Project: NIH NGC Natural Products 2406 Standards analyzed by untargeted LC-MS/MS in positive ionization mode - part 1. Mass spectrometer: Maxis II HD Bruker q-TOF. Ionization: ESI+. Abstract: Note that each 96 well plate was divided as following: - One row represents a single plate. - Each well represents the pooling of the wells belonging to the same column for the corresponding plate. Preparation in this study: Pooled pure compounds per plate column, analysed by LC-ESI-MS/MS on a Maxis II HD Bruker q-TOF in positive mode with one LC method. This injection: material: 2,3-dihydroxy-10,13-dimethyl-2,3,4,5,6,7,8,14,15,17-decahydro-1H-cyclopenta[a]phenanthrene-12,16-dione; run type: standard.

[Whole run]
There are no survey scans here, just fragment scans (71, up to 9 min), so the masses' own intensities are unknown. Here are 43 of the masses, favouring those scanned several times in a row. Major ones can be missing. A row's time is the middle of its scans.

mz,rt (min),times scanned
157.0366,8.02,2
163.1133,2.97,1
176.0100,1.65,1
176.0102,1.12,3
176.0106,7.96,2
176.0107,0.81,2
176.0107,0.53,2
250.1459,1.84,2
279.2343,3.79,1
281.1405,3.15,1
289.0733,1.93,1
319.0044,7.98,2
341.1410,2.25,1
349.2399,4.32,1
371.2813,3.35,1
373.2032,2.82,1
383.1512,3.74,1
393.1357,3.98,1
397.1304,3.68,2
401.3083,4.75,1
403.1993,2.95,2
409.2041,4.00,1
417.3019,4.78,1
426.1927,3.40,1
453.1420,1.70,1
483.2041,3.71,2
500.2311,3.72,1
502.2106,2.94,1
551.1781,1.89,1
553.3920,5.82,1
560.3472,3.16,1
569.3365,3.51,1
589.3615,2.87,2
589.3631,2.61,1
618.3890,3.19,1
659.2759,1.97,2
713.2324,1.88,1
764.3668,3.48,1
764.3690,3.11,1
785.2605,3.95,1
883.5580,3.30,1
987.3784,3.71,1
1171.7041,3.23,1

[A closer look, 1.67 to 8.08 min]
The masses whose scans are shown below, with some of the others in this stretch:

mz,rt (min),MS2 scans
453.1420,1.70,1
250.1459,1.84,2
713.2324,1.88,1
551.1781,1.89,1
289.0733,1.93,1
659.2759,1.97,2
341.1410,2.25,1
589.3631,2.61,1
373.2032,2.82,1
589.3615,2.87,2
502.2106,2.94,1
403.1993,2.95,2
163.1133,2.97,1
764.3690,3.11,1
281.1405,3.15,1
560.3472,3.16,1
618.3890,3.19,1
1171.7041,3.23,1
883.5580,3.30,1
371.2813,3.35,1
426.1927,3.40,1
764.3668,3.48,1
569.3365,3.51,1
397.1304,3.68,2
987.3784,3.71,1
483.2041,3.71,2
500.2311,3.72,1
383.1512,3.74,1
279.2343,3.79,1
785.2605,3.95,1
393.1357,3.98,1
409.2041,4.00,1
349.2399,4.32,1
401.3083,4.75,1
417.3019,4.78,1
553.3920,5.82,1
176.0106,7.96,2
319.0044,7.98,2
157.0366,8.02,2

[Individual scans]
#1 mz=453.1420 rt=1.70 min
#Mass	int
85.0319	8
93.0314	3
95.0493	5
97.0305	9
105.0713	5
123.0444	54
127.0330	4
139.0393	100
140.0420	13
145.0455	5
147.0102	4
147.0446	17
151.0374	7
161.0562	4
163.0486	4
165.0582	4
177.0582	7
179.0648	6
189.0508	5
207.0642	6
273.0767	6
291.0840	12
Assigned ions: 147.0446 C9H7O2+, 139.0393 C7H7O3+, 123.0444 C7H7O2+. Ion C21H25O11+, likely [M+H]+ of C21H24O11; structure open.
Chance of each structure for C21H24O11 [M+H]+: Catechin 7-O-glucopyranoside, OCC1OC(Oc2cc(O)c3c(c2)OC(c2ccc(O)c(O)c2)C(O)C3)C(O)C(O)C1O, p=50%; Catechin-5-O-glucoside, OCC1OC(Oc2cc(O)cc3c2CC(O)C(c2ccc(O)c(O)c2)O3)C(O)C(O)C1O, p=17%; Catechin 4'-O-glucopyranoside, OCC1OC(Oc2ccc(C3Oc4cc(O)cc(O)c4CC3O)cc2O)C(O)C(O)C1O, p=7%; Catechin 3'-glucoside, OCC1OC(Oc2cc(C3Oc4cc(O)cc(O)c4CC3O)ccc2O)C(O)C(O)C1O, p=5%; none of these, p=21%

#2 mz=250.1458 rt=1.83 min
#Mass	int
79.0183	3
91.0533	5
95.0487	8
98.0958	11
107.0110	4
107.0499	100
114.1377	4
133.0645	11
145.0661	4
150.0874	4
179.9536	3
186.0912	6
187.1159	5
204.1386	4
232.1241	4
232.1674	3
Assigned ions: 133.0645 C9H9O+, 107.0499 C7H7O+, 98.0958 C6H12N+. Ion formula C14H20NO3+; adduct and structure open.

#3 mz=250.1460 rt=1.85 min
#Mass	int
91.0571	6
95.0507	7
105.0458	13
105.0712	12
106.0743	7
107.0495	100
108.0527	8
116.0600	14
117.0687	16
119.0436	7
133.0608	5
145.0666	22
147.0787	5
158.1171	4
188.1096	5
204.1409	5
Fragments: 147.0787 C10H11O+, 145.0666 C10H9O+, 117.0687 C9H9+, 107.0495 C7H7O+, 105.0712 C8H9+, 95.0507 C6H7O+. Ion formula C14H20NO3+; adduct and structure open.

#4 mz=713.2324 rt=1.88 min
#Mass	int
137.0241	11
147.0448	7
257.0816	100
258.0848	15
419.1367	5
Peaks explained: 257.0816 C15H13O4+, 147.0448 C9H7O2+, 137.0241 C7H5O3+. Tentatively Glucoquiritin apioside, O=C1CC(c2ccc(OC3OC(CO)C(O)C(O)C3OC3OCC(O)(CO)C3O)cc2)Oc2cc(OC3OC(CO)C(O)C(O)C3O)ccc21 or a related isomer (C32H40O18, [M+H]+). Class: Flavonoids.
Chance of each structure for C32H40O18 [M+H]+: Glucoquiritin apioside, O=C1CC(c2ccc(OC3OC(CO)C(O)C(O)C3OC3OCC(O)(CO)C3O)cc2)Oc2cc(OC3OC(CO)C(O)C(O)C3O)ccc21, p=34%; O=C(C=Cc1ccc(OC2OC(CO)C(O)C(O)C2OC2OCC(O)(CO)C2O)cc1)c1ccc(OC2OC(CO)C(O)C(O)C2O)cc1O, p=6%; none of these, p=60%

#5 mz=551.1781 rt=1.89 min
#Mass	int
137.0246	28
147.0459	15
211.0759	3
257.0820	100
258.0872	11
Fragment formulas: 257.0820 C15H13O4+, 137.0246 C7H5O3+. Ion C26H31O13+, likely [M+H]+ of C26H30O13; structure open.
Chance of each structure for C26H30O13 [M+H]+: Neoliquiritin 2''-apioside, O=C1CC(c2ccc(O)cc2)Oc2cc(OC3OC(CO)C(O)C(O)C3OC3OCC(O)(CO)C3O)ccc21, p=26%; Liquiritin apioside, O=C1CC(c2ccc(OC3OC(CO)C(O)C(O)C3OC3OCC(O)(CO)C3O)cc2)Oc2cc(O)ccc21, p=16%; Isoliquiritin apioside, O=C(C=Cc1ccc(OC2OC(CO)C(O)C(O)C2OC2OCC(O)(CO)C2O)cc1)c1ccc(O)cc1O, p=9%; Liguiritigenin-7-O-apiosyl-4'-O-glucoside, O=C1CC(c2ccc(OC3OC(CO)C(O)C(O)C3O)cc2)Oc2cc(OC3OCC(O)(CO)C3O)ccc21, p=5%; none of these, p=44%

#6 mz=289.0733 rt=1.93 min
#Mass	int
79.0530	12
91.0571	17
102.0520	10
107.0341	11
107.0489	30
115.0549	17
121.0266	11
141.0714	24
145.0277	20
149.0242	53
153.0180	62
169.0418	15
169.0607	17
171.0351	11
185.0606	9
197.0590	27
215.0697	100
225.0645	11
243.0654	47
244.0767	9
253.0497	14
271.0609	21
Fragments: 215.0697 C13H11O3+, 153.0180 C7H5O4+, 149.0242 C8H5O3+. Ion C15H13O6+, likely [M+H]+ of C15H12O6; structure open.
Chance of each structure for C15H12O6 [M+H]+: Dihydrokaempferol, O=C1c2c(O)cc(O)cc2OC(c2ccc(O)cc2)C1O, p=37%; Maesopsin, O=C1c2c(O)cc(O)cc2OC1(O)Cc1ccc(O)cc1, p=8%; O=C1c2c(O)cc(O)cc2OC(c2cccc(O)c2)C1O, p=5%; O=C1c2cc(O)cc(O)c2OC(O)C1c1ccc(O)cc1, p=3%; none of these, p=47%

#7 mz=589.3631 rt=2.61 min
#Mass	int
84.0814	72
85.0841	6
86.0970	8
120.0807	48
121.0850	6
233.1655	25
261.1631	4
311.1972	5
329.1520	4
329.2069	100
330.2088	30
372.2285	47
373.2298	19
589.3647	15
Assigned ions: 372.2285 C21H30N3O3+, 233.1655 C14H21N2O+, 120.0807 C8H10N+, 84.0814 C5H10N+. Ion C31H49N4O7+, likely [M+H]+ of C31H48N4O7; structure open.
Chance of each structure for C31H48N4O7 [M+H]+: CCC(C)C1NC(=O)C(Cc2ccccc2)NC(=O)C(CCC(O)CCC(O)C(C)O)NC(=O)C2CCCCN2C1=O (in silico), p=6%; CCC(C)C1NC(=O)C(Cc2ccccc2)NC(=O)C(CCCCCC(O)C(O)CO)NC(=O)C2CCCCN2C1=O (in silico), p=4%; none of these, p=90%

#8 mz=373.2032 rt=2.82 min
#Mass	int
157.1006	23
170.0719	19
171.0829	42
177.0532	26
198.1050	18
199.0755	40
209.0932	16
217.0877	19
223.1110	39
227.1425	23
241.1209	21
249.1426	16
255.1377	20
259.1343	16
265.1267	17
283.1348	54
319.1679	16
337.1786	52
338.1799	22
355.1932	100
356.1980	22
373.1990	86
Assigned ions: 355.1932 C22H27O4+, 337.1786 C22H25O3+, 283.1348 C18H19O3+, 223.1110 C16H15O+, 199.0755 C13H11O2+, 177.0532 C10H9O3+. Ion formula probably C22H29O5+.

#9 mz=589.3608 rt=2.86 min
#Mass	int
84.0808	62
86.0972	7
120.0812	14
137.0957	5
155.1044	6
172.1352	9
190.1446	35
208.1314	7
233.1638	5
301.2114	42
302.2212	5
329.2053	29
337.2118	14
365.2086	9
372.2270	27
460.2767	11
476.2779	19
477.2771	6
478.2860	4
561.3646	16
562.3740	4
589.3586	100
Fragments: 561.3646 C30H49N4O6+, 372.2270 C21H30N3O3+, 301.2114 C15H29N2O4+, 190.1446 C9H20NO3+, 120.0812 C8H10N+, 84.0808 C5H10N+. Ion C31H49N4O7+, likely [M+H]+ of C31H48N4O7; structure open.
Chance of each structure for C31H48N4O7 [M+H]+: CCC(C)C1NC(=O)C(Cc2ccccc2)NC(=O)C(CCCCCC(O)C(O)CO)NC(=O)C2CCCCN2C1=O (in silico), p=15%; CC(C)CC1NC(=O)C(Cc2ccccc2)NC(=O)C(CCCCCC(O)C(O)CO)NC(=O)C2CCCCN2C1=O (in silico), p=4%; none of these, p=81%

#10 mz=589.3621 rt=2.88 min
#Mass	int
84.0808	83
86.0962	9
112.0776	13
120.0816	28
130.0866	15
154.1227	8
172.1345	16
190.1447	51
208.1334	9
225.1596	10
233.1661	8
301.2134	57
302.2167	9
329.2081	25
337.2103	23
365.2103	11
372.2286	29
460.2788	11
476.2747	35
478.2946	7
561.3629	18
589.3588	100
Peaks explained: 372.2286 C21H30N3O3+, 190.1447 C9H20NO3+, 84.0808 C5H10N+. Ion C31H49N4O7+, likely [M+H]+ of C31H48N4O7; structure open. Class: Carboxylic acids and derivatives.
Chance of each structure for C31H48N4O7 [M+H]+: CCC(C)C1NC(=O)C(Cc2ccccc2)NC(=O)C(CCCCCC(O)C(O)CO)NC(=O)C2CCCCN2C1=O (in silico), p=15%; CC(C)CC1NC(=O)C(Cc2ccccc2)NC(=O)C(CCCCCC(O)C(O)CO)NC(=O)C2CCCCN2C1=O (in silico), p=4%; none of these, p=81%

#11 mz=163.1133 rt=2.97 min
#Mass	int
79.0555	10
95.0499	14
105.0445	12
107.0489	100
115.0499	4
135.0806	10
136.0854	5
Fragments: 135.0806 C9H11O+, 107.0489 C7H7O+, 95.0499 C6H7O+, 79.0555 C6H7+. Ion formula C11H15O+; adduct and structure open.

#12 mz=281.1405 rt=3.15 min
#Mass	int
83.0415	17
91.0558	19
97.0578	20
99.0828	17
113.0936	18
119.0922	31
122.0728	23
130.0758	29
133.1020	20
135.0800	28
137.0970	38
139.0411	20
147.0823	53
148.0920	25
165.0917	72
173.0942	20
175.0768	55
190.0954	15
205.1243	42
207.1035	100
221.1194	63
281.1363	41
Fragments: 221.1194 C13H17O3+, 207.1035 C12H15O3+, 175.0768 C11H11O2+, 165.0917 C10H13O2+. Ion formula probably C15H21O5+.

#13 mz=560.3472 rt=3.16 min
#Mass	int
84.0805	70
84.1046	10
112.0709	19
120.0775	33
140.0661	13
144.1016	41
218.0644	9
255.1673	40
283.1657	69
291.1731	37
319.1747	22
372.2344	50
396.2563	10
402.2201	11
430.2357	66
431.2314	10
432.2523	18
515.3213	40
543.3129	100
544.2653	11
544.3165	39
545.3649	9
Fragment formulas: 543.3129 C29H43N4O6+, 84.0805 C5H10N+. Ion formula probably C29H46N5O6+.
Chance of each structure for C29H42N4O6 [M+NH4]+: CCC(C)C1NC(=O)C(Cc2ccccc2)NC(=O)C(CCCCCC(=O)O)NC(=O)C2CCCCN2C1=O, p=21%; none of these, p=79%

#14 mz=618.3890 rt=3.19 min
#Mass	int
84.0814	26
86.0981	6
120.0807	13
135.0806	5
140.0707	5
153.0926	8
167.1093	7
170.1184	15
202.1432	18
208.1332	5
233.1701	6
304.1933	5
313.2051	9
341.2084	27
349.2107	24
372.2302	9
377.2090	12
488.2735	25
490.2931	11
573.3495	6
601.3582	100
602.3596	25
Peaks explained: 601.3582 C32H49N4O7+, 488.2735 C26H38N3O6+, 202.1432 C10H20NO3+, 170.1184 C9H16NO2+, 120.0807 C8H10N+, 84.0814 C5H10N+. Ion C32H52N5O7+, likely [M+NH4]+ of C32H48N4O7; structure open. Class: Carboxylic acids and derivatives.

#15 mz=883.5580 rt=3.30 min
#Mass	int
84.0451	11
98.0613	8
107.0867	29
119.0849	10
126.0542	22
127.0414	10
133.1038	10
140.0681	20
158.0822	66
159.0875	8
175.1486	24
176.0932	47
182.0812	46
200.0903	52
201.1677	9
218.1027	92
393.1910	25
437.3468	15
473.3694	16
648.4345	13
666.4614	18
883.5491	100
Assigned ions: 218.1027 C9H16NO5+, 200.0903 C9H14NO4+, 182.0812 C9H12NO3+, 176.0932 C7H14NO4+, 158.0822 C7H12NO3+, 107.0867 C8H11+. Ion formula probably C46H79N2O14+.

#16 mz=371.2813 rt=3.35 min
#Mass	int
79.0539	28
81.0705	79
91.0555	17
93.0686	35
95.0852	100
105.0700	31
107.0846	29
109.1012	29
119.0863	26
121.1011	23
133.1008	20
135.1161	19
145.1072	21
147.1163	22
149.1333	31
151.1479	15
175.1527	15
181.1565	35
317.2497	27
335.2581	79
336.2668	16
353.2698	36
Assigned ions: 335.2581 C21H35O3+, 95.0852 C7H11+, 81.0705 C6H9+. Ion formula probably C21H39O5+.

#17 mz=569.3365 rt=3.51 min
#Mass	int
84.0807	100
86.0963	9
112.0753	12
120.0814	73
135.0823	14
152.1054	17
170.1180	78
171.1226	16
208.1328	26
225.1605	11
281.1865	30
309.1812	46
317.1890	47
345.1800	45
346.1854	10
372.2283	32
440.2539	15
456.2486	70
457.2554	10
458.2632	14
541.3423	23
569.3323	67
Peaks explained: 170.1180 C9H16NO2+, 120.0814 C8H10N+, 84.0807 C5H10N+. Tentatively CCC(C)C1NC(=O)C(Cc2ccccc2)NC(=O)C(CCCCCC(=O)C2CO2)NC(=O)C2CCCCN2C1=O or a related isomer (C31H44N4O6, [M+H]+). Class: Carboxylic acids and derivatives.

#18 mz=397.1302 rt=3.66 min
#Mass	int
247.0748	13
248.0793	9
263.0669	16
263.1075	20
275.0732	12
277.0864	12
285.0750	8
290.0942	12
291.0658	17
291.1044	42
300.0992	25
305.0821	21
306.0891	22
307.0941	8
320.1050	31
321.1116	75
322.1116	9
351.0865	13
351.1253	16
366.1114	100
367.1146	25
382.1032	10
Assigned ions: 321.1116 C20H17O4+, 291.1044 C19H15O3+. Ion C22H21O7+, likely [M+H]+ of C22H20O7; structure open.
Chance of each structure: COc1cc2c(c(OC)c1OC)-c1cc3c(cc1C=C1COC(=O)C1C2)OCO3 as [M+H]+ (in silico), p=13%; COc1cc2c(c(OC)c1OC)-c1cc3c(cc1C(O)C1COC(=O)C1C2)OCO3 as [M+H-H2O]+, p=7%; COc1cc2c(c(OC)c1OC)-c1cc3c(cc1C1C4COC(=O)C4C21)OCO3 as [M+H]+, p=7%; COc1cc2c(c(OC)c1OC)-c1cc3c(cc1C=C1C(=O)OCC1C2)OCO3 as [M+H]+ (in silico), p=4%; none of these, p=69%

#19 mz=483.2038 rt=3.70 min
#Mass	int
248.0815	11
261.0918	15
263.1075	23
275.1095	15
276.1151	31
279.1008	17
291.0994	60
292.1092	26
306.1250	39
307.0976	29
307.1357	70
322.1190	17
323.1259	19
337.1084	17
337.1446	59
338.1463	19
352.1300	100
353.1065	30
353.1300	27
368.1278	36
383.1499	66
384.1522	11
Ion formula probably C27H31O8+. Another ion of the same compound would help confirm this.

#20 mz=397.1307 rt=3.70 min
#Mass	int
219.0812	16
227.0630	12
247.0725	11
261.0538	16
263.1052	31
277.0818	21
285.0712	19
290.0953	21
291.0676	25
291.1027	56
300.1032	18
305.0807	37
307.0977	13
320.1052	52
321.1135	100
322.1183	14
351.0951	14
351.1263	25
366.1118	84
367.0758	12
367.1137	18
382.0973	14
Assigned ions: 321.1135 C20H17O4+, 305.0807 C19H13O4+, 291.1027 C19H15O3+, 263.1052 C18H15O2+. Ion C22H21O7+, likely [M+H]+ of C22H20O7; structure open.
Chance of each structure: COc1cc2c(c(OC)c1OC)-c1cc3c(cc1C=C1COC(=O)C1C2)OCO3 as [M+H]+ (in silico), p=13%; COc1cc2c(c(OC)c1OC)-c1cc3c(cc1C(O)C1COC(=O)C1C2)OCO3 as [M+H-H2O]+, p=7%; COc1cc2c(c(OC)c1OC)-c1cc3c(cc1C1C4COC(=O)C4C21)OCO3 as [M+H]+, p=7%; COc1cc2c(c(OC)c1OC)-c1cc3c(cc1C=C1C(=O)OCC1C2)OCO3 as [M+H]+ (in silico), p=4%; none of these, p=69%

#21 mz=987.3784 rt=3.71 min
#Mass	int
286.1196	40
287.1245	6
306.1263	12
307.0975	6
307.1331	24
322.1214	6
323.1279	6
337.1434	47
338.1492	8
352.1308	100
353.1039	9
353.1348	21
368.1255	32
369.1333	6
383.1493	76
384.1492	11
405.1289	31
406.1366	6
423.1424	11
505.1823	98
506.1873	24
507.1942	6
Tentatively CC=C(C)C(=O)OC1c2cc(OC)c(OC)cc2-c2c(ccc(OC)c2OC)CC2C(=O)OCC21 or a related isomer (C27H30O8, [2M+Na]+). Another ion of the same compound would help confirm this.

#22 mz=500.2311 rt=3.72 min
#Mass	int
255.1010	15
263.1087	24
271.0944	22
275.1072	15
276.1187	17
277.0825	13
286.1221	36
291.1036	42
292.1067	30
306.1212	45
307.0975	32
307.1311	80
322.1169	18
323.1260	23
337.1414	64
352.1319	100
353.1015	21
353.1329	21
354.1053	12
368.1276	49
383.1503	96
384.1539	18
Appears at about the same time as scan 21, and together they fit one molecule, C27H30O8, as [2M+Na]+ there and [M+NH4]+ here. So this ion is probably C27H34NO8+.

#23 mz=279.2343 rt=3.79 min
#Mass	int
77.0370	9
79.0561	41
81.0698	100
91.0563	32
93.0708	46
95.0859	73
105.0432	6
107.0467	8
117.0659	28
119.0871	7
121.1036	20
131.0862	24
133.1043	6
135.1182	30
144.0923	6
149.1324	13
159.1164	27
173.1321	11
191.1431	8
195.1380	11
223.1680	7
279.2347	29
Fragment formulas: 95.0859 C7H11+, 81.0698 C6H9+. Ion formula C18H31O2+; adduct and structure open.

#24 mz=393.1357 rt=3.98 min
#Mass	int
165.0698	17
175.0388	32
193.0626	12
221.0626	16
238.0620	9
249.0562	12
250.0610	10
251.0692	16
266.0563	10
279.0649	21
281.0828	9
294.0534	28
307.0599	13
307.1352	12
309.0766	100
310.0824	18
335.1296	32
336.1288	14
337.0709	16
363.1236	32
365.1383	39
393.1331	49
Fragment formulas: 365.1383 C22H21O5+, 335.1296 C21H19O4+, 309.0766 C18H13O5+. [M+H-H2O]+ of C23H22O7, probably Usararotenoid C, COc1ccc2c(c1CC=C(C)C)OC1COc3cc4c(cc3C1(O)C2=O)OCO4.
Chance of each structure for C23H22O7 [M+H-H2O]+: Usararotenoid C, COc1ccc2c(c1CC=C(C)C)OC1COc3cc4c(cc3C1(O)C2=O)OCO4, p=75%; none of these, p=25%

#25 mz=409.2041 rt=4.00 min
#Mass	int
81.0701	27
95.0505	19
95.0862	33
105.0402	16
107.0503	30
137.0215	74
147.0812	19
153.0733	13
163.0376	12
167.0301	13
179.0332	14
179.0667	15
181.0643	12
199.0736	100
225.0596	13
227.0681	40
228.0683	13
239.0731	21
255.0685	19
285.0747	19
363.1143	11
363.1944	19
Tentatively 6,8-Diprenylnaringenin, CC(C)=CCc1c(O)c(CC=C(C)C)c2c(c1O)C(=O)CC(c1ccc(O)cc1)O2 (C25H28O5, [M+H]+). A better scan would help confirm this.
Chance of each structure for C25H28O5 [M+H]+: 6,8-Diprenylnaringenin, CC(C)=CCc1c(O)c(CC=C(C)C)c2c(c1O)C(=O)CC(c1ccc(O)cc1)O2, p=55%; CC(C)=CCc1c(O)c(CC=C(C)C)c2c(c1O)C(=O)C(c1ccc(O)cc1)CO2, p=5%; none of these, p=40%

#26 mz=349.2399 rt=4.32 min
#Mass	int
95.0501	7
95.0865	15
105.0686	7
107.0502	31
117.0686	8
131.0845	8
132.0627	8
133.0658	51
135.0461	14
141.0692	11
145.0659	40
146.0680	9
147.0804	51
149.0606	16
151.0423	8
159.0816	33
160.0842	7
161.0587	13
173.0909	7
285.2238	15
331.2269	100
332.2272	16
Assigned product ions: 331.2269 C21H31O3+, 159.0816 C11H11O+, 147.0804 C10H11O+, 145.0659 C10H9O+, 133.0658 C9H9O+, 107.0502 C7H7O+. Ion C21H33O4+, likely [M+H]+ of C21H32O4; structure open.

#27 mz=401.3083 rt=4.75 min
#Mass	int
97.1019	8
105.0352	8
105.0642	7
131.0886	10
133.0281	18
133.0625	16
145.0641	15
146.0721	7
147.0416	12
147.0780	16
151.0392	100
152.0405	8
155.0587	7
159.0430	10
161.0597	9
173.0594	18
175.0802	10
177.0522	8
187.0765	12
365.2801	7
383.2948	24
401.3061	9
Assigned product ions: 383.2948 C26H39O2+, 173.0594 C11H9O2+, 151.0392 C8H7O3+, 133.0281 C8H5O2+. Ion formula probably C26H41O3+.

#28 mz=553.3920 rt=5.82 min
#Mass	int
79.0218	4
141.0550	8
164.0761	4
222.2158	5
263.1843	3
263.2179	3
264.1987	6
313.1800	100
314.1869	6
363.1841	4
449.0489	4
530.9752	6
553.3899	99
[M+Na]+ of C30H58O5S; probably CCCCCCCCCCCCOC(=O)CCSCCC(=O)OCCCCCCC(O)CCCCC or a near isomer. Another ion of the same compound would help confirm this.

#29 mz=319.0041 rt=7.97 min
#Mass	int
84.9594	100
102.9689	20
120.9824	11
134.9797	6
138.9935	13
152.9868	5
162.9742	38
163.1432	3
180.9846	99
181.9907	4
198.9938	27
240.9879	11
Reads as inorganic or metal-containing ion.

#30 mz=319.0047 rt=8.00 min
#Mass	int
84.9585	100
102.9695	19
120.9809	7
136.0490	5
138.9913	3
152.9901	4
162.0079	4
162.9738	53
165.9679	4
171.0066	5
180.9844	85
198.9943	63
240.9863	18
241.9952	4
Reads as inorganic or metal-containing ion.

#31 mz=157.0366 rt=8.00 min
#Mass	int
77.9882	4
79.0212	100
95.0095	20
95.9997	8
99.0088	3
Ion formula probably C4H13O2S2+. A better scan would help confirm this.

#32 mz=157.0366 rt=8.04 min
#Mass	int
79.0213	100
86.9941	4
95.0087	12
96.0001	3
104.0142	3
Ion formula probably C4H13O2S2+. A better scan would help confirm this.

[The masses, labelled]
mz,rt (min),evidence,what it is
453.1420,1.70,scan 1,probably C21H24O11 [M+H]+
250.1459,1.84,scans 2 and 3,C14H20NO3+
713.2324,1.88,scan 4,"tentatively Glucoquiritin apioside or an isomer, C32H40O18 [M+H]+"
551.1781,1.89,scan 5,probably C26H30O13 [M+H]+
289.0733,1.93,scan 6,probably C15H12O6 [M+H]+
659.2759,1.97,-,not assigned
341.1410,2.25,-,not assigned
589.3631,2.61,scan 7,probably C31H48N4O7 [M+H]+
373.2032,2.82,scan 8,tentatively C22H29O5+
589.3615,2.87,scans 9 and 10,probably C31H48N4O7 [M+H]+
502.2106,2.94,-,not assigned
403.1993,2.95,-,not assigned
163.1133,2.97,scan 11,C11H15O+
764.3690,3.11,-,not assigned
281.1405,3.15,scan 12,tentatively C15H21O5+
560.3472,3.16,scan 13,tentatively C29H46N5O6+
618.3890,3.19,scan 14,probably C32H48N4O7 [M+NH4]+
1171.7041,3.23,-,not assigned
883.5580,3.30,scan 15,tentatively C46H79N2O14+
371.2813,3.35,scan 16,tentatively C21H39O5+
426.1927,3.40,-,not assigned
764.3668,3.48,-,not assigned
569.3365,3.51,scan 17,"tentatively CCC(C)C1NC(=O)C(Cc2ccccc2)NC(=O)C(CCCCCC(=O)C2CO2)NC(=O)C2CCCCN2C1=O or an isomer, C31H44N4O6 [M+H]+"
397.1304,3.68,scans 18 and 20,probably C22H20O7 [M+H]+
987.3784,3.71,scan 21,"tentatively CC=C(C)C(=O)OC1c2cc(OC)c(OC)cc2-c2c(ccc(OC)c2OC)CC2C(=O)OCC21 or an isomer, C27H30O8 [2M+Na]+"
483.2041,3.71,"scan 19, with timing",probably [M+H]+ of the molecule that gives 987.3784 (C27H30O8)
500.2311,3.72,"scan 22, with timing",probably [M+NH4]+ of the molecule that gives 987.3784 (C27H30O8)
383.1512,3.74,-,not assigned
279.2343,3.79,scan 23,C18H31O2+
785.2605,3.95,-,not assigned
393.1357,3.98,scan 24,"likely Usararotenoid C, C23H22O7 [M+H-H2O]+"
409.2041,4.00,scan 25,"tentatively 6,8-Diprenylnaringenin, C25H28O5 [M+H]+"
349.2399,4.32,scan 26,probably C21H32O4 [M+H]+
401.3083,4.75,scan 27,tentatively C26H41O3+
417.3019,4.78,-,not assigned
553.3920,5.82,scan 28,"likely CCCCCCCCCCCCOC(=O)CCSCCC(=O)OCCCCCCC(O)CCCCC or an isomer, C30H58O5S [M+Na]+, usually a lab contaminant"
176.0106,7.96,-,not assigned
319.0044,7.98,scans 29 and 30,probably an inorganic or metal-containing ion
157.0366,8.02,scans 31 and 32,tentatively C4H13O2S2+

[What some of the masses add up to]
- At 3.71 min, 3 masses probably come from one molecule, tentatively CC=C(C)C(=O)OC1c2cc(OC)c(OC)cc2-c2c(ccc(OC)c2OC)CC2C(=O)OCC21 or an isomer (C27H30O8): 987.3784 [2M+Na]+, 483.2041 [M+H]+ and 500.2311 [M+NH4]+.